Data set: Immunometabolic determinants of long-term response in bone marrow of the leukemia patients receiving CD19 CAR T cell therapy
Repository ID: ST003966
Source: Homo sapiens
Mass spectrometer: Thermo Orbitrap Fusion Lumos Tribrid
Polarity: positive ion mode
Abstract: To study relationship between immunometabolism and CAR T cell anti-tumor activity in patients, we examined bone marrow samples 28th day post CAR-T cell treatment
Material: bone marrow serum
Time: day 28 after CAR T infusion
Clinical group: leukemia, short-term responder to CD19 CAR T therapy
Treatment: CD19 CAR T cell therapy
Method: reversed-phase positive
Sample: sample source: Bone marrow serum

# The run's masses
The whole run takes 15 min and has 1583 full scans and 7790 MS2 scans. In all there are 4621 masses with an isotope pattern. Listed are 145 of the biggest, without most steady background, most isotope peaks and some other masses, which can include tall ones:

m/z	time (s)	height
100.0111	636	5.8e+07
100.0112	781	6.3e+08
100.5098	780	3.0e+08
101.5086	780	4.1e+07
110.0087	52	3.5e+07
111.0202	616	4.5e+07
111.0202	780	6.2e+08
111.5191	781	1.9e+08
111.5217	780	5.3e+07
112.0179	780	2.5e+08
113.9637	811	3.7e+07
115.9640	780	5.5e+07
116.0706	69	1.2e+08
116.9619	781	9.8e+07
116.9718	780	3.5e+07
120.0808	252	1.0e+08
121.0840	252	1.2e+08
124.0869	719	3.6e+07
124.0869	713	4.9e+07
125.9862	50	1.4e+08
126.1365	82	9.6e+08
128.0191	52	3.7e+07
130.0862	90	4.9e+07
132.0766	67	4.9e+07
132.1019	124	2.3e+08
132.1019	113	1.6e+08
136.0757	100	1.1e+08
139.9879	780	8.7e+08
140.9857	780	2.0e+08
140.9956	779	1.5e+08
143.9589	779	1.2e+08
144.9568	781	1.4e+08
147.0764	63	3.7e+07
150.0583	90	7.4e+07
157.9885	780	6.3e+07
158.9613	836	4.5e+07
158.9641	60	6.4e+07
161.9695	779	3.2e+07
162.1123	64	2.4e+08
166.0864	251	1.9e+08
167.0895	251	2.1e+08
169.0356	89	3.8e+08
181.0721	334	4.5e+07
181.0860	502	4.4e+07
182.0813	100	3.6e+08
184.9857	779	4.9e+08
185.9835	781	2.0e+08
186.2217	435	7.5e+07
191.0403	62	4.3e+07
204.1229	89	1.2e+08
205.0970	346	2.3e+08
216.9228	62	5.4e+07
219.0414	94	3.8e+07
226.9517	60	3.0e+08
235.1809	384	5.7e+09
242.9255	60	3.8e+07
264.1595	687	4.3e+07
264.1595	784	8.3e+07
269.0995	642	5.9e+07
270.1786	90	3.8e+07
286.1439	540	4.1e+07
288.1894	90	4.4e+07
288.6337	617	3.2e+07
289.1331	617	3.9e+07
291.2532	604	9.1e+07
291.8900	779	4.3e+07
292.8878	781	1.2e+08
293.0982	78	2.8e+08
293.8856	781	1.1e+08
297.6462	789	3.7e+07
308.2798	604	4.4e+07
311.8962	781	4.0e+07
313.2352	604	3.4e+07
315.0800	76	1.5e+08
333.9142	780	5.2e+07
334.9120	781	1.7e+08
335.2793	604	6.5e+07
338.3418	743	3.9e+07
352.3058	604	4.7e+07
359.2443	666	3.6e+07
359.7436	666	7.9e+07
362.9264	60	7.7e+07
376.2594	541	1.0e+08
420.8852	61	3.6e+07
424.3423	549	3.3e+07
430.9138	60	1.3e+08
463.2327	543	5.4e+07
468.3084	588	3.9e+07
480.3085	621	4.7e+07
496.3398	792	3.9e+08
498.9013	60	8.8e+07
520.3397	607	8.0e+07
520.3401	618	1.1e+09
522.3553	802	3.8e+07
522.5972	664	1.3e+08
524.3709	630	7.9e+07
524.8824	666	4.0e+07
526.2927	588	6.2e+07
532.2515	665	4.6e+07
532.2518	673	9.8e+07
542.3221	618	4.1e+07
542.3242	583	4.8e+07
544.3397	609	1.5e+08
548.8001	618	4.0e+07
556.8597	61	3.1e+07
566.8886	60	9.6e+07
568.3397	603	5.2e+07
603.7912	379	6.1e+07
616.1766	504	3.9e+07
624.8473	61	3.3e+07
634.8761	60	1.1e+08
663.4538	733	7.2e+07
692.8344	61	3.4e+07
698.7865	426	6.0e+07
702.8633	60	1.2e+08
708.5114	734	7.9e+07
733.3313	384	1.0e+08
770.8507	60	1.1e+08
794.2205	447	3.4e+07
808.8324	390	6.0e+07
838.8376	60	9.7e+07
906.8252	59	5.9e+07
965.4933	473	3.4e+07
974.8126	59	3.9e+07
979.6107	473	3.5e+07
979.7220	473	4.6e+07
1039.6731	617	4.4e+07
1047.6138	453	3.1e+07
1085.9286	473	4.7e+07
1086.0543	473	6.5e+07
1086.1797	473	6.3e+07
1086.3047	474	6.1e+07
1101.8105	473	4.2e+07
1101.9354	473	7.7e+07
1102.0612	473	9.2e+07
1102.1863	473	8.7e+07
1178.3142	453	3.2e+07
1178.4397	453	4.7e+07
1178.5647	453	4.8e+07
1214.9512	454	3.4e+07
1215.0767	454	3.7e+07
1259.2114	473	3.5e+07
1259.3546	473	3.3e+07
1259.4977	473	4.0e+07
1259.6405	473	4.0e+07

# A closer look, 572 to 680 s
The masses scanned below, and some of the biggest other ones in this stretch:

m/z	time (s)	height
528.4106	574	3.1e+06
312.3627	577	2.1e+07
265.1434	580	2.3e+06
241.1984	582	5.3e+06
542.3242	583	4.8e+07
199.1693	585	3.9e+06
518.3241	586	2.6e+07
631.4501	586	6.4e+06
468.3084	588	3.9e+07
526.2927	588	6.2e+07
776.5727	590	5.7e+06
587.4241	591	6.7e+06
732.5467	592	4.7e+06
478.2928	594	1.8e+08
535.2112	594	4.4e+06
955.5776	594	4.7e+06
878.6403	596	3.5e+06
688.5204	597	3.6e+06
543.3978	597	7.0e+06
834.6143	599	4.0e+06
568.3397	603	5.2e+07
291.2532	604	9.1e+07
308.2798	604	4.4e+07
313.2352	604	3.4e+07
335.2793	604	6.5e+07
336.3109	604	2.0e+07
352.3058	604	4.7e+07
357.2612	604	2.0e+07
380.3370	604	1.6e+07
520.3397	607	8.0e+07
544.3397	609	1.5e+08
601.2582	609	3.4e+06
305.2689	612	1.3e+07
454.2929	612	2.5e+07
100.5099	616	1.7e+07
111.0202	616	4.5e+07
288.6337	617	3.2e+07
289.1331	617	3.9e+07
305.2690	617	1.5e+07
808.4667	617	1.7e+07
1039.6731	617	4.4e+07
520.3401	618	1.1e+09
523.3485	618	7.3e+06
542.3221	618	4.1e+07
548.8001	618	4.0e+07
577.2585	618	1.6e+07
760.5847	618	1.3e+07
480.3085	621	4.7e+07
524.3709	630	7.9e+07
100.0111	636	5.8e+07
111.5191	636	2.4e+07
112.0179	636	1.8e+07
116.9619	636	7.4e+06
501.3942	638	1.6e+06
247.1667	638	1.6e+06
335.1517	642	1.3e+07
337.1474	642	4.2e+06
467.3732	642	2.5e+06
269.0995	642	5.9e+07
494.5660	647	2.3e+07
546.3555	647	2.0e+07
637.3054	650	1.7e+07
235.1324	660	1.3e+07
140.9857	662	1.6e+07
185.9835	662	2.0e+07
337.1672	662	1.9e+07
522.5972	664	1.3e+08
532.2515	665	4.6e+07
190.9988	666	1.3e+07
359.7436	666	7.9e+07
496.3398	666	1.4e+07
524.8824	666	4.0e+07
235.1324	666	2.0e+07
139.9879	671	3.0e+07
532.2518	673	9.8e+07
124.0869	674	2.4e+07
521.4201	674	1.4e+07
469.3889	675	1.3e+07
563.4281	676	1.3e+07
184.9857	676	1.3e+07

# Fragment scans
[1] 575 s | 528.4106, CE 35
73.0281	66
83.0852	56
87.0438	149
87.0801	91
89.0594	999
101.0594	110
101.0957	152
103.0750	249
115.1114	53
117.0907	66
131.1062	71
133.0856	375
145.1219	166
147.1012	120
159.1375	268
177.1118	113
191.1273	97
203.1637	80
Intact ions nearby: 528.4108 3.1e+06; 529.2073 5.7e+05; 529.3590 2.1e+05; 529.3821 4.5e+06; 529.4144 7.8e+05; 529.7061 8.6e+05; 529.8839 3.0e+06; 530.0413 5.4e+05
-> Tentative composition C26H58NO9+.
Possible structures for C26H54O9 [M+NH4]+ (probability): CCCCCCCCCCOCCOCCOCCOCCOCCOCCOCCOCCO: 0.39 | none of these: 0.61
Annotated peaks: 73.0281 C3H5O2+ | 83.0852 C6H11+ | 87.0438 C4H7O2+ | 87.0801 C5H11O+ | 89.0594 C4H9O2+ | 101.0594 C5H9O2+ | 101.0957 C6H13O+ | 103.0750 C5H11O2+ | 115.1114 C7H15O+ | 117.0907 C6H13O2+ | 131.1062 C7H15O2+ | 133.0856 C6H13O3+ | 145.1219 C8H17O2+ | 147.1012 C7H15O3+ | 159.1375 C9H19O2+ | 177.1118 C8H17O4+ | 191.1273 C9H19O4+ | 203.1637 C11H23O3+

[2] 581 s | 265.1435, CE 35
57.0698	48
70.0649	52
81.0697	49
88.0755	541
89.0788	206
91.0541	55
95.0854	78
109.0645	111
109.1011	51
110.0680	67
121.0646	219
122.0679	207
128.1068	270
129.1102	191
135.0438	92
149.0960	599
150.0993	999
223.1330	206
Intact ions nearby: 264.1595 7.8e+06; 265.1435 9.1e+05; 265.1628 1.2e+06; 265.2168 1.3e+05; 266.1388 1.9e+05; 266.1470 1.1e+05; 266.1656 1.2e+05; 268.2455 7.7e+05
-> Tentative composition C15H21O4+. Much of the strong signal is not assigned to this ion. The spectrum may be mixed.

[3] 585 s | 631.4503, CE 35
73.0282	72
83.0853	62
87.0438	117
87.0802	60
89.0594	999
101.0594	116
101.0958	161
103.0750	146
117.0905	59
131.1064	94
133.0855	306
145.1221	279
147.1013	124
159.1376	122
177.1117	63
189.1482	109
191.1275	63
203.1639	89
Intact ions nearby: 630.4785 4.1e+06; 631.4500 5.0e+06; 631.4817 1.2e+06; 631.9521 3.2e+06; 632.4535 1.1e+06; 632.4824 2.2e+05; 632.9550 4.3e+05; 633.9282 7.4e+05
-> Reads as multiply charged ion. Another ion of the same compound would help confirm this.

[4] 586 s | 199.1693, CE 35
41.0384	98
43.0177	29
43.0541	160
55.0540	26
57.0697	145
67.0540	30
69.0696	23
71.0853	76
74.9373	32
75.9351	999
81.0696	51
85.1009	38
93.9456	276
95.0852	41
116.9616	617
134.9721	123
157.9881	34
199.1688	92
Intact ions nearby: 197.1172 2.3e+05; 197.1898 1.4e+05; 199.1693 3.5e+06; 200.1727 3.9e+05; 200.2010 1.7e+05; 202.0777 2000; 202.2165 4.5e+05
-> Composition C12H23O2+; not identified further. Much of the strong signal is not assigned to this ion.

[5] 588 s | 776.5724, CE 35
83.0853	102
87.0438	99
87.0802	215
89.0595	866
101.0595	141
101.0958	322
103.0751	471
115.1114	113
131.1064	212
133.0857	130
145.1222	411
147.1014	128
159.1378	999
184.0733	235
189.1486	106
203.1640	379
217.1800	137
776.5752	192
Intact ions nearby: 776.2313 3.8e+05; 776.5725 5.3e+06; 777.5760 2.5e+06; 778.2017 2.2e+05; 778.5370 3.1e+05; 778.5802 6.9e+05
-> Tentative composition C38H82NO14+. This spectrum alone may not be enough to confirm it.
Annotated peaks: 83.0853 C6H11+ | 87.0438 C4H7O2+ | 87.0802 C5H11O+ | 89.0595 C4H9O2+ | 101.0595 C5H9O2+ | 101.0958 C6H13O+ | 103.0751 C5H11O2+ | 115.1114 C7H15O+ | 131.1064 C7H15O2+ | 133.0857 C6H13O3+ | 145.1222 C8H17O2+ | 147.1014 C7H15O3+ | 159.1378 C9H19O2+ | 189.1486 C10H21O3+ | 203.1640 C11H23O3+ | 217.1800 C12H25O3+ | 776.5752 precursor

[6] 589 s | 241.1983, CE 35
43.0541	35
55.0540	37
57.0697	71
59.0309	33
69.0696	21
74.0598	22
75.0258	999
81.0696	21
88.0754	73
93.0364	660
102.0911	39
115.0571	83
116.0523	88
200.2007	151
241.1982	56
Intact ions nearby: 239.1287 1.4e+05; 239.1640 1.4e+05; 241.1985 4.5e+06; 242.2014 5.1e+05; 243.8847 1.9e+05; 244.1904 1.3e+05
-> Low-mass fragments fit 88.0754 C4H10NO+, 57.0697 C4H9+.

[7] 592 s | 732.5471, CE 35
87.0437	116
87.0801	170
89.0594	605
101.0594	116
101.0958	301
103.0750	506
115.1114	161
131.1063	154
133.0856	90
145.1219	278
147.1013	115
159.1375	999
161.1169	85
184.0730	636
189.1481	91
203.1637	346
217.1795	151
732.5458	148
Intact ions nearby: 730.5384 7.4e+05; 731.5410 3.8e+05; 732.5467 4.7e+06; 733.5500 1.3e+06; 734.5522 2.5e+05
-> Low-mass fragments fit 161.1169 C8H17O3+, 159.1375 C9H19O2+, 147.1013 C7H15O3+, 145.1219 C8H17O2+, 133.0856 C6H13O3+, 131.1063 C7H15O2+, 115.1114 C7H15O+, 103.0750 C5H11O2+, 101.0958 C6H13O+, 101.0594 C5H9O2+, 89.0594 C4H9O2+, 87.0801 C5H11O+, 87.0437 C4H7O2+. Often a marker: 89.0594 (polyethylene glycol unit); isomers are possible.

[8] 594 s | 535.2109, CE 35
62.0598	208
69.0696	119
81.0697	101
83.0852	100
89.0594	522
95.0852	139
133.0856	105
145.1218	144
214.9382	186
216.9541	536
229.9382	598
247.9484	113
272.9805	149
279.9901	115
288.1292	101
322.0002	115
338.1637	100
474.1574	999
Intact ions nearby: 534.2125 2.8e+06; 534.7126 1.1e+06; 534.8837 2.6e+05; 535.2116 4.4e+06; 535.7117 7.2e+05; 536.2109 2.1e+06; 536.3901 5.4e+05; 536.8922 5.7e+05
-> Low-mass fragments fit 145.1218 C8H17O2+, 133.0856 C6H13O3+, 95.0852 C7H11+, 89.0594 C4H9O2+, 83.0852 C6H11+, 81.0697 C6H9+, 69.0696 C5H9+, 62.0598 C2H8NO+. Often a marker: 89.0594 (polyethylene glycol unit); isomers are possible.

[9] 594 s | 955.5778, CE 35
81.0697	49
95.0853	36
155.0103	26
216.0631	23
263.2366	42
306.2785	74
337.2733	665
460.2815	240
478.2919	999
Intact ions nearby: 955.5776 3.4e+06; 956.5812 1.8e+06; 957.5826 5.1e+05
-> Tentative composition C46H89N2O14P2+. Likely class: Glycerophospholipids.
Annotated peaks: 81.0697 C6H9+ | 263.2366 C18H31O+ | 306.2785 C20H36NO+ | 337.2733 C21H37O3+ | 460.2815 C23H43NO6P+ | 478.2919 C23H45NO7P+

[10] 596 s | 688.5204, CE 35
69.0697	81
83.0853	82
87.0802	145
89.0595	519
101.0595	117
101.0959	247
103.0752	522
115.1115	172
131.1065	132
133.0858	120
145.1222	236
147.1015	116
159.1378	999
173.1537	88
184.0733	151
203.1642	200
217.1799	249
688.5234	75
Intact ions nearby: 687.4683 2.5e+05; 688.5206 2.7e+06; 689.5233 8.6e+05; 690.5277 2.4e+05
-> [M+NH4]+ of C34H70O12; a weak lead is CCCCCCCCOCCOCCOCCOCCOCCOCCOCCOCCOCCOCCOCCOCCCC or something close to it. Likely class: Organooxygen compounds.
Annotated peaks: 69.0697 C5H9+ | 83.0853 C6H11+ | 87.0802 C5H11O+ | 89.0595 C4H9O2+ | 101.0595 C5H9O2+ | 101.0959 C6H13O+ | 103.0752 C5H11O2+ | 115.1115 C7H15O+ | 131.1065 C7H15O2+ | 133.0858 C6H13O3+ | 145.1222 C8H17O2+ | 147.1015 C7H15O3+ | 159.1378 C9H19O2+ | 173.1537 C10H21O2+ | 203.1642 C11H23O3+ | 217.1799 C12H25O3+ | 688.5234 precursor

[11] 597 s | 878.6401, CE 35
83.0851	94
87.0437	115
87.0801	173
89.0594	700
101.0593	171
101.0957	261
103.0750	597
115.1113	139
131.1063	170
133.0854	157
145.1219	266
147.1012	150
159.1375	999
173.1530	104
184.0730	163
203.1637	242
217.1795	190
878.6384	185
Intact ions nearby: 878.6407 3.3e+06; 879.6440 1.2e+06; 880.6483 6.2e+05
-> Low-mass fragments fit 173.1530 C10H21O2+, 159.1375 C9H19O2+, 147.1012 C7H15O3+, 145.1219 C8H17O2+, 133.0854 C6H13O3+, 131.1063 C7H15O2+, 115.1113 C7H15O+, 103.0750 C5H11O2+, 101.0957 C6H13O+, 101.0593 C5H9O2+, 89.0594 C4H9O2+, 87.0801 C5H11O+, 87.0437 C4H7O2+, 83.0851 C6H11+. Often a marker: 133.0854 (polyethylene glycol unit), 89.0594 (polyethylene glycol unit); isomers are possible.

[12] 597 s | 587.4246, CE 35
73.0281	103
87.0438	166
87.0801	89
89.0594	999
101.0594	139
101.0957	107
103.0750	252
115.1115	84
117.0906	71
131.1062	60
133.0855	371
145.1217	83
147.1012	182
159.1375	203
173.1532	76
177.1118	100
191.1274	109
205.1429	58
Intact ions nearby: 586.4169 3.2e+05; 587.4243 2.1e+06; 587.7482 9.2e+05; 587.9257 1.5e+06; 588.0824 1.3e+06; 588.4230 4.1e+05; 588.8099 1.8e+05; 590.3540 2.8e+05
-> Reads as multiply charged ion. Another ion of the same compound would help confirm this. The spectrum may be mixed.

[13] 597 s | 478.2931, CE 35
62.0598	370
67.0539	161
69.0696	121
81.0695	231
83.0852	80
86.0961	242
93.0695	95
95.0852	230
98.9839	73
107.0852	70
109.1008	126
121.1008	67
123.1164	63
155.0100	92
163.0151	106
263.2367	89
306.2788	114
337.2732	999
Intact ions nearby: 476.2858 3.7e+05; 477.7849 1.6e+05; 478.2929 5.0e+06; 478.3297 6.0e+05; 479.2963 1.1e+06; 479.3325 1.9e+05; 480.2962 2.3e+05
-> Level 3: LPE 18:2 | C23H44NO7P | [M+H]+. Double-bond position and branching are not determined.
Annotated peaks: 62.0598 C2H8NO+ | 67.0539 C5H7+ | 69.0696 C5H9+ | 81.0695 C6H9+ | 83.0852 C6H11+ | 93.0695 C7H9+ | 95.0852 C7H11+ | 98.9839 H4O4P+ | 107.0852 C8H11+ | 109.1008 C8H13+ | 121.1008 C9H13+ | 123.1164 C9H15+ | 155.0100 C3H8O5P+ | 163.0151 C5H8O4P+ | 263.2367 C18H31O+ | 306.2788 C20H36NO+ | 337.2732 C21H37O3+

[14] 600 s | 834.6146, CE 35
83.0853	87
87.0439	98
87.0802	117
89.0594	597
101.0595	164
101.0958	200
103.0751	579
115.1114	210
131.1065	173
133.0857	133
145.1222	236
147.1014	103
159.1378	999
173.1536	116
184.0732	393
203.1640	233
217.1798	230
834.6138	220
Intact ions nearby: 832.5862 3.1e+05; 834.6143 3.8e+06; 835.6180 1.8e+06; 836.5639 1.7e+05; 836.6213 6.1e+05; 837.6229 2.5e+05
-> Low-mass fragments fit 173.1536 C10H21O2+, 159.1378 C9H19O2+, 147.1014 C7H15O3+, 145.1222 C8H17O2+, 133.0857 C6H13O3+, 131.1065 C7H15O2+, 115.1114 C7H15O+, 103.0751 C5H11O2+, 101.0958 C6H13O+, 101.0595 C5H9O2+, 89.0594 C4H9O2+, 87.0802 C5H11O+, 87.0439 C4H7O2+, 83.0853 C6H11+. Often a marker: 89.0594 (polyethylene glycol unit); isomers are possible.

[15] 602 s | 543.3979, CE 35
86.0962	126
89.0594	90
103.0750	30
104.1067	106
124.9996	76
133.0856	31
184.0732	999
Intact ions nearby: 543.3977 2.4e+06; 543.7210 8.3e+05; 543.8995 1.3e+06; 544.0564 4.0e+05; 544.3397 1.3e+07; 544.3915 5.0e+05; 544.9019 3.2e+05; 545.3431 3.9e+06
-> Reads as multiply charged ion. Another ion of the same compound would help confirm this. The spectrum may be mixed.

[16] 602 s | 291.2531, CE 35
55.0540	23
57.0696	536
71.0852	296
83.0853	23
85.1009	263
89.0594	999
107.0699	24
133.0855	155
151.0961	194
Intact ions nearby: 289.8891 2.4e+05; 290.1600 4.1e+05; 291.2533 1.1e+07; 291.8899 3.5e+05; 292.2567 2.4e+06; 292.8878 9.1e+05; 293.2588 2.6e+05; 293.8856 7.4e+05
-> [M+H]+ of C16H34O4; a weak lead is 2-[2-(2-decoxyethoxy)ethoxy]ethanol, CCCCCCCCCCOCCOCCOCCO or something close to it. Likely class: Organooxygen compounds.
Possible structures for C16H34O4 [M+H]+ (probability): 2-[2-(2-decoxyethoxy)ethoxy]ethanol, CCCCCCCCCCOCCOCCOCCO: 0.46 | 2-[2-(2-decan-2-yloxyethoxy)ethoxy]ethanol, CCCCCCCCC(C)OCCOCCOCCO: 0.04 | none of these: 0.50
Annotated peaks: 57.0696 C4H9+ | 71.0852 C5H11+ | 85.1009 C6H13+ | 151.0961 C6H15O4+

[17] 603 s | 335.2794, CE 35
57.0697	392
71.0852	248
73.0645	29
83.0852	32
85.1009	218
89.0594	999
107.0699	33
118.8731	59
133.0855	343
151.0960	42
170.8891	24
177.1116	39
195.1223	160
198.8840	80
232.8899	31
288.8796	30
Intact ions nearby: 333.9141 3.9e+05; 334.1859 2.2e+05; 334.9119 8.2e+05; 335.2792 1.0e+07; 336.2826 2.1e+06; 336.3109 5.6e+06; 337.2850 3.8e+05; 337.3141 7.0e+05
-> [M+H]+ of C18H38O5; a weak lead is 2-[2-[2-(2-decoxyethoxy)ethoxy]ethoxy]ethanol, CCCCCCCCCCOCCOCCOCCOCCO or something close to it. Likely class: Organooxygen compounds.
Possible structures for C18H38O5 [M+H]+ (probability): 2-[2-[2-(2-decoxyethoxy)ethoxy]ethoxy]ethanol, CCCCCCCCCCOCCOCCOCCOCCO: 0.40 | none of these: 0.60
Annotated peaks: 57.0697 C4H9+ | 71.0852 C5H11+ | 85.1009 C6H13+ | 151.0960 C6H15O4+ | 195.1223 C8H19O5+

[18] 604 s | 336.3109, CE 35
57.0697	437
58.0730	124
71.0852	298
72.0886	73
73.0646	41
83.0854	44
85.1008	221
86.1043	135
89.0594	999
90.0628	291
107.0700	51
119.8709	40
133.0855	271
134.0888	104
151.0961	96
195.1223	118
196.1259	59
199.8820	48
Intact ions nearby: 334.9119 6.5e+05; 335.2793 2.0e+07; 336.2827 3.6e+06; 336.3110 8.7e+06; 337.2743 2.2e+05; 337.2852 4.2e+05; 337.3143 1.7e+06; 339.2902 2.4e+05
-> [M+NH4]+ of C18H38O4; probably Triethylene Glycol Monododecyl Ether, CCCCCCCCCCCCOCCOCCOCCO or a near isomer. Likely class: Organooxygen compounds.
Annotated peaks: 57.0697 C4H9+ | 71.0852 C5H11+ | 73.0646 C4H9O+ | 83.0854 C6H11+ | 85.1008 C6H13+ | 107.0700 C4H11O3+ | 151.0961 C6H15O4+

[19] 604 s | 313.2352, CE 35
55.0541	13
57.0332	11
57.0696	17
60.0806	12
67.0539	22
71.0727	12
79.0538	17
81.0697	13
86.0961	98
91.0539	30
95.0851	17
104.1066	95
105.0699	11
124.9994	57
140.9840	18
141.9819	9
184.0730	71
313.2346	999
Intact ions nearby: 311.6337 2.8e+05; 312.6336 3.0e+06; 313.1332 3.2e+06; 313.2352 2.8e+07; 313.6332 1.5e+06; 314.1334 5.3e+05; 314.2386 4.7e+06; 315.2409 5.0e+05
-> Comes out with scan 16, and the two masses fit one molecule, C16H34O4, as [M+H]+ there and [M+Na]+ here. Going by this scan only: Low-mass fragments fit 105.0699 C8H9+, 104.1066 C5H14NO+, 95.0851 C7H11+, 91.0539 C7H7+, 86.0961 C5H12N+, 81.0697 C6H9+, 79.0538 C6H7+, 67.0539 C5H7+, 60.0806 C3H10N+, 57.0696 C4H9+, 57.0332 C3H5O+, 55.0541 C4H7+. Often a marker: 104.1066 (choline), 91.0539 (benzyl or tropylium); isomers are possible.

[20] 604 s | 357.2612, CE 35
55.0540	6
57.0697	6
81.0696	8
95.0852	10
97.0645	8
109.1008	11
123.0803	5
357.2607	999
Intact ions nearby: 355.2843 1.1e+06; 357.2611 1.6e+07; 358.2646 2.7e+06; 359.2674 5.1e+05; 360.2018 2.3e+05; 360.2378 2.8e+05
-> Comes out with scan 17, and together they fit one molecule, C18H38O5, as [M+H]+ there and [M+Na]+ here. [M+Na]+ of C18H38O5; a weak lead is 2-[2-[2-(2-decoxyethoxy)ethoxy]ethoxy]ethanol, CCCCCCCCCCOCCOCCOCCOCCO or something close to it. Likely class: Organooxygen compounds. Another ion of the same compound would help confirm this.
Annotated peaks: 55.0540 C4H7+ | 57.0697 C4H9+ | 81.0696 C6H9+ | 95.0852 C7H11+ | 97.0645 C6H9O+ | 109.1008 C8H13+ | 123.0803 C8H11O+ | 357.2607 precursor

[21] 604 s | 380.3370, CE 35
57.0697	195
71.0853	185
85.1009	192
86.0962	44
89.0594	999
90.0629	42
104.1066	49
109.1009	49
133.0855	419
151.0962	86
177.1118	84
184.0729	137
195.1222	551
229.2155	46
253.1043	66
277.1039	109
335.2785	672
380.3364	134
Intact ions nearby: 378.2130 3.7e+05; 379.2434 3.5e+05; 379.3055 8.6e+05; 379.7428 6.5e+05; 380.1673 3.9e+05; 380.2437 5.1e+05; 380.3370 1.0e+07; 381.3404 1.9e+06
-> [M+NH4]+ of C20H42O5; probably 3,6,9,12-Tetraoxatetracosan-1-ol, CCCCCCCCCCCCOCCOCCOCCOCCO or a near isomer. Likely class: Organooxygen compounds.
Annotated peaks: 57.0697 C4H9+ | 71.0853 C5H11+ | 85.1009 C6H13+ | 109.1009 C8H13+ | 151.0962 C6H15O4+ | 195.1222 C8H19O5+ | 335.2785 C18H39O5+ | 380.3364 precursor

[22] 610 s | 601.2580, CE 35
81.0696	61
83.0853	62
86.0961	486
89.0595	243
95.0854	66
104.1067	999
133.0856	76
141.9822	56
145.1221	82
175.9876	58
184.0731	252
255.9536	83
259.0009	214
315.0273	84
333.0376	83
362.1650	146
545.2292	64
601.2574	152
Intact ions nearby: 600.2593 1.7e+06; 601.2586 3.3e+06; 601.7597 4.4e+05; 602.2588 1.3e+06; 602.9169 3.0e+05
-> Tentative formulas, best first: C31H41N2O8S+, score 0.33. Low-mass fragments fit 145.1221 C8H17O2+, 133.0856 C6H13O3+, 104.1067 C5H14NO+, 95.0854 C7H11+, 89.0595 C4H9O2+, 86.0961 C5H12N+, 83.0853 C6H11+, 81.0696 C6H9+. Often a marker: 104.1067 (choline), 89.0595 (polyethylene glycol unit); isomers are possible.

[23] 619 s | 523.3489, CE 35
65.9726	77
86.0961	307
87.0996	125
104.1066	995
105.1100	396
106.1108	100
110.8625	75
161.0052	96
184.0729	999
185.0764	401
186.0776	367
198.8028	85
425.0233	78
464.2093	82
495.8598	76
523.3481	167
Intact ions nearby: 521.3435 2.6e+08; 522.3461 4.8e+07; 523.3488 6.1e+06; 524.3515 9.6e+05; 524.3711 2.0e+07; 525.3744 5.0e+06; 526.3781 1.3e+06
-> Low-mass fragments fit 104.1066 C5H14NO+, 86.0961 C5H12N+. Often a marker: 104.1066 (choline); isomers are possible.

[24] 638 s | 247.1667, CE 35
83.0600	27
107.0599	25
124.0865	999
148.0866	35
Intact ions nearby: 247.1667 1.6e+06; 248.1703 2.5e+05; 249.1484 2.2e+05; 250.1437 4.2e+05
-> Tentative composition C12H19N6+.
Annotated peaks: 124.0865 C6H10N3+

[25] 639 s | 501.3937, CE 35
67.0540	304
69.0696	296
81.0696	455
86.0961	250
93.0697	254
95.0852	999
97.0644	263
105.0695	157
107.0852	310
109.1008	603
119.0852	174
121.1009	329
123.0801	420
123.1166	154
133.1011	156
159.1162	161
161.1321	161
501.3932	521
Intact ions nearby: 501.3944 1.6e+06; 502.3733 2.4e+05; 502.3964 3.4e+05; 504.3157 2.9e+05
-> Low-mass fragments fit 161.1321 C12H17+, 159.1162 C12H15+, 133.1011 C10H13+, 123.1166 C9H15+, 123.0801 C8H11O+, 121.1009 C9H13+, 119.0852 C9H11+, 109.1008 C8H13+, 107.0852 C8H11+, 105.0695 C8H9+, 97.0644 C6H9O+, 95.0852 C7H11+, 93.0697 C7H9+, 86.0961 C5H12N+, 81.0696 C6H9+, 69.0696 C5H9+, 67.0540 C5H7+.

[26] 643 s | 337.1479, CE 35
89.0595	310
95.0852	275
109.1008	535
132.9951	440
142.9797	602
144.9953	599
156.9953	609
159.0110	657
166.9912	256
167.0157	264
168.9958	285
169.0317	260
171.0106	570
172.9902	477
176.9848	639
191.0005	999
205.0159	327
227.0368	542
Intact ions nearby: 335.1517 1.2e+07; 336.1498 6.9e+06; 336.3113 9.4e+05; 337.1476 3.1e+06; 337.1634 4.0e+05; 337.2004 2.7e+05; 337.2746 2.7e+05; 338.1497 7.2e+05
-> Low-mass fragments fit 109.1008 C8H13+, 95.0852 C7H11+, 89.0595 C4H9O2+. Often a marker: 89.0595 (polyethylene glycol unit); isomers are possible.

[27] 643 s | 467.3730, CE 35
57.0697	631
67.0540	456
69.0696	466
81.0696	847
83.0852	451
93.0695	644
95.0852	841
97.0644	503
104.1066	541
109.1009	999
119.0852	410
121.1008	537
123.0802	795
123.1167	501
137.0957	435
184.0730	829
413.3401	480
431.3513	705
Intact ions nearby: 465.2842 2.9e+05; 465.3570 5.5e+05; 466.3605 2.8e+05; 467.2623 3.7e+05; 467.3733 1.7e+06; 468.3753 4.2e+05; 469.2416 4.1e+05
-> Losses from the precursor: 2 H2O to 431.3513, 3 H2O to 413.3401. Low-mass fragments fit 137.0957 C9H13O+, 123.1167 C9H15+, 123.0802 C8H11O+, 121.1008 C9H13+, 119.0852 C9H11+, 109.1009 C8H13+, 104.1066 C5H14NO+, 97.0644 C6H9O+, 95.0852 C7H11+, 93.0695 C7H9+, 83.0852 C6H11+, 81.0696 C6H9+, 69.0696 C5H9+, 67.0540 C5H7+, 57.0697 C4H9+. Often a marker: 104.1066 (choline); isomers are possible.

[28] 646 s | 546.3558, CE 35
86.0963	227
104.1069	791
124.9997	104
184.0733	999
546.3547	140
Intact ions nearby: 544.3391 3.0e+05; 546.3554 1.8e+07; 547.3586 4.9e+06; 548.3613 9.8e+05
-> A weak lead: LPC 20:3, C28H52NO7P, [M+H]+.
Annotated peaks: 86.0963 C5H12N+ | 104.1069 C5H14NO+ | 124.9997 C2H6O4P+ | 184.0733 C5H15NO4P+ | 546.3547 precursor

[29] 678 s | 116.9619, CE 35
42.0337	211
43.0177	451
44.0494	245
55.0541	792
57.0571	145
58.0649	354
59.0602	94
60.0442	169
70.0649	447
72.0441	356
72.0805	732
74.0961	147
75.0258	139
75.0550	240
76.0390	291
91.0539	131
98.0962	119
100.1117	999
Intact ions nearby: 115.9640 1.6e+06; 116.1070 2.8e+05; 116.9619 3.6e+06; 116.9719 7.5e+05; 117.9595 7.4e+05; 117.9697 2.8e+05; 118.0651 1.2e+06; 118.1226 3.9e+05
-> No confident match or formula.

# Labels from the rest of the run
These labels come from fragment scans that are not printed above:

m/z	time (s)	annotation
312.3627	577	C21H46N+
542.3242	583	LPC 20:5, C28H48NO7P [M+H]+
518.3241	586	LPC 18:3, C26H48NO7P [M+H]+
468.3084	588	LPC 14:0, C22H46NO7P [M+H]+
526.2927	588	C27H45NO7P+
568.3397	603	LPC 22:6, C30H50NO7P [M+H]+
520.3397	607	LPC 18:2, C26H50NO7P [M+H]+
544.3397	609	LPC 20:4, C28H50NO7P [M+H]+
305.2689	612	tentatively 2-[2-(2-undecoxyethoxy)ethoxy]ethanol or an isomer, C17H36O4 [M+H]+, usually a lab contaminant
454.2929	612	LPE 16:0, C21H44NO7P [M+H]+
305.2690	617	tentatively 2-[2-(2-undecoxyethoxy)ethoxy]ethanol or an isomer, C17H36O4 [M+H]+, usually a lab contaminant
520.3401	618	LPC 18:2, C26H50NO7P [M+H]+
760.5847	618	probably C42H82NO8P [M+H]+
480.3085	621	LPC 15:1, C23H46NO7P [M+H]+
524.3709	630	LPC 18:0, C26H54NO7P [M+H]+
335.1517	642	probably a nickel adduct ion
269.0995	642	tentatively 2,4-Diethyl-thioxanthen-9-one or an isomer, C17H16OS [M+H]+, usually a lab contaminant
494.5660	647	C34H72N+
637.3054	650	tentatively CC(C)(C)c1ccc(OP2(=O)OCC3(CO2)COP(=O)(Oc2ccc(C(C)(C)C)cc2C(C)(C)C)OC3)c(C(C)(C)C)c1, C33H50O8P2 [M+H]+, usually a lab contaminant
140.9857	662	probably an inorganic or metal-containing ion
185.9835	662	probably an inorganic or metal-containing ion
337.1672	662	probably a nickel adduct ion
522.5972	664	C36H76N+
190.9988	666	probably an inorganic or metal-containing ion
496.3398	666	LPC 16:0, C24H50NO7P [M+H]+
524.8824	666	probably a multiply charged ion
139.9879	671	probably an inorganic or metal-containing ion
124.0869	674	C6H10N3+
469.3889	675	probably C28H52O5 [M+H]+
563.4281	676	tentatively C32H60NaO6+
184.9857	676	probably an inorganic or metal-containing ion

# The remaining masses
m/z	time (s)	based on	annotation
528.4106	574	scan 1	tentatively C26H58NO9+
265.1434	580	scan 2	tentatively C15H21O4+ (the spectrum may be mixed)
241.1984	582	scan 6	not assigned
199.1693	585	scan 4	probably C12H23O2+ (the spectrum may be mixed)
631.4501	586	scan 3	probably a multiply charged ion, in a PEG-type series, so probably a contaminant
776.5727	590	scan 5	tentatively C38H82NO14+
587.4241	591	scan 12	probably a multiply charged ion, in a PEG-type series, so probably a contaminant
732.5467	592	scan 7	not assigned
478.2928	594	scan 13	LPE 18:2, C23H44NO7P [M+H]+
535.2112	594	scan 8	not assigned
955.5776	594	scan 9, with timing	probably [2M+H]+ of the molecule that gives 478.2928 (LPE 18:2)
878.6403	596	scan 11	not assigned
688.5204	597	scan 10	tentatively CCCCCCCCOCCOCCOCCOCCOCCOCCOCCOCCOCCOCCOCCOCCCC or an isomer, C34H70O12 [M+NH4]+, usually a lab contaminant
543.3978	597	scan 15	probably a multiply charged ion, in a PEG-type series, so probably a contaminant
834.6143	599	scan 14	not assigned
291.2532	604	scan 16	tentatively 2-[2-(2-decoxyethoxy)ethoxy]ethanol or an isomer, C16H34O4 [M+H]+, usually a lab contaminant
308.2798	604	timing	probably [M+NH4]+ of the molecule that gives 291.2532 (tentatively 2-[2-(2-decoxyethoxy)ethoxy]ethanol or an isomer), usually a lab contaminant
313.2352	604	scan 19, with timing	probably [M+Na]+ of the molecule that gives 291.2532 (tentatively 2-[2-(2-decoxyethoxy)ethoxy]ethanol or an isomer), usually a lab contaminant
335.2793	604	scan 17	tentatively 2-[2-[2-(2-decoxyethoxy)ethoxy]ethoxy]ethanol or an isomer, C18H38O5 [M+H]+, usually a lab contaminant
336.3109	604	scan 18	likely Triethylene Glycol Monododecyl Ether or an isomer, C18H38O4 [M+NH4]+, usually a lab contaminant
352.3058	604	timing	probably [M+NH4]+ of the molecule that gives 335.2793 (C18H38O5), usually a lab contaminant
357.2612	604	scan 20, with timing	probably [M+Na]+ of the molecule that gives 335.2793 (C18H38O5), usually a lab contaminant
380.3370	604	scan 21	likely 3,6,9,12-Tetraoxatetracosan-1-ol or an isomer, C20H42O5 [M+NH4]+, usually a lab contaminant
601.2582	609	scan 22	not assigned
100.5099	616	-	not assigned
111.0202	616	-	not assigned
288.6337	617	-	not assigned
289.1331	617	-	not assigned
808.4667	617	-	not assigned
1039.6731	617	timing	probably [2M+H]+ of the molecule that gives 520.3401 (LPC 18:2)
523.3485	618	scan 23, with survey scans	probably an isotope peak of 520.3401
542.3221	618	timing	probably [M+Na]+ of the molecule that gives 520.3401 (LPC 18:2)
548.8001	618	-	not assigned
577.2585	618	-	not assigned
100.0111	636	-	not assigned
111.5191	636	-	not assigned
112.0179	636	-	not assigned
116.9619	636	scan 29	not assigned
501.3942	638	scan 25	not assigned
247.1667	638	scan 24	tentatively C12H19N6+
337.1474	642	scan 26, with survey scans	probably an isotope peak of 335.1517
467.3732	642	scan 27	not assigned
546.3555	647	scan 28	tentatively LPC 20:3, C28H52NO7P [M+H]+
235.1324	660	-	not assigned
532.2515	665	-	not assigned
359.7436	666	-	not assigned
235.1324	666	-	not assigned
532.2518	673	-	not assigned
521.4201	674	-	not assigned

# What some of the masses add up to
- At 594 s, 2 masses probably come from one molecule, LPE 18:2 (C23H44NO7P): 478.2928 [M+H]+ and 955.5776 [2M+H]+.
- At 604 s, 3 masses probably come from one molecule, tentatively 2-[2-(2-decoxyethoxy)ethoxy]ethanol or an isomer (C16H34O4), usually a lab contaminant: 291.2532 [M+H]+, 313.2352 [M+Na]+ and 308.2798 [M+NH4]+.
- At 604 s, 3 masses probably come from one molecule, tentatively 2-[2-[2-(2-decoxyethoxy)ethoxy]ethoxy]ethanol or an isomer (C18H38O5), usually a lab contaminant: 335.2793 [M+H]+, 357.2612 [M+Na]+ and 352.3058 [M+NH4]+.
- At 618 s, 3 masses probably come from one molecule, LPC 18:2 (C26H50NO7P): 520.3401 [M+H]+, 542.3221 [M+Na]+ and 1039.6731 [2M+H]+.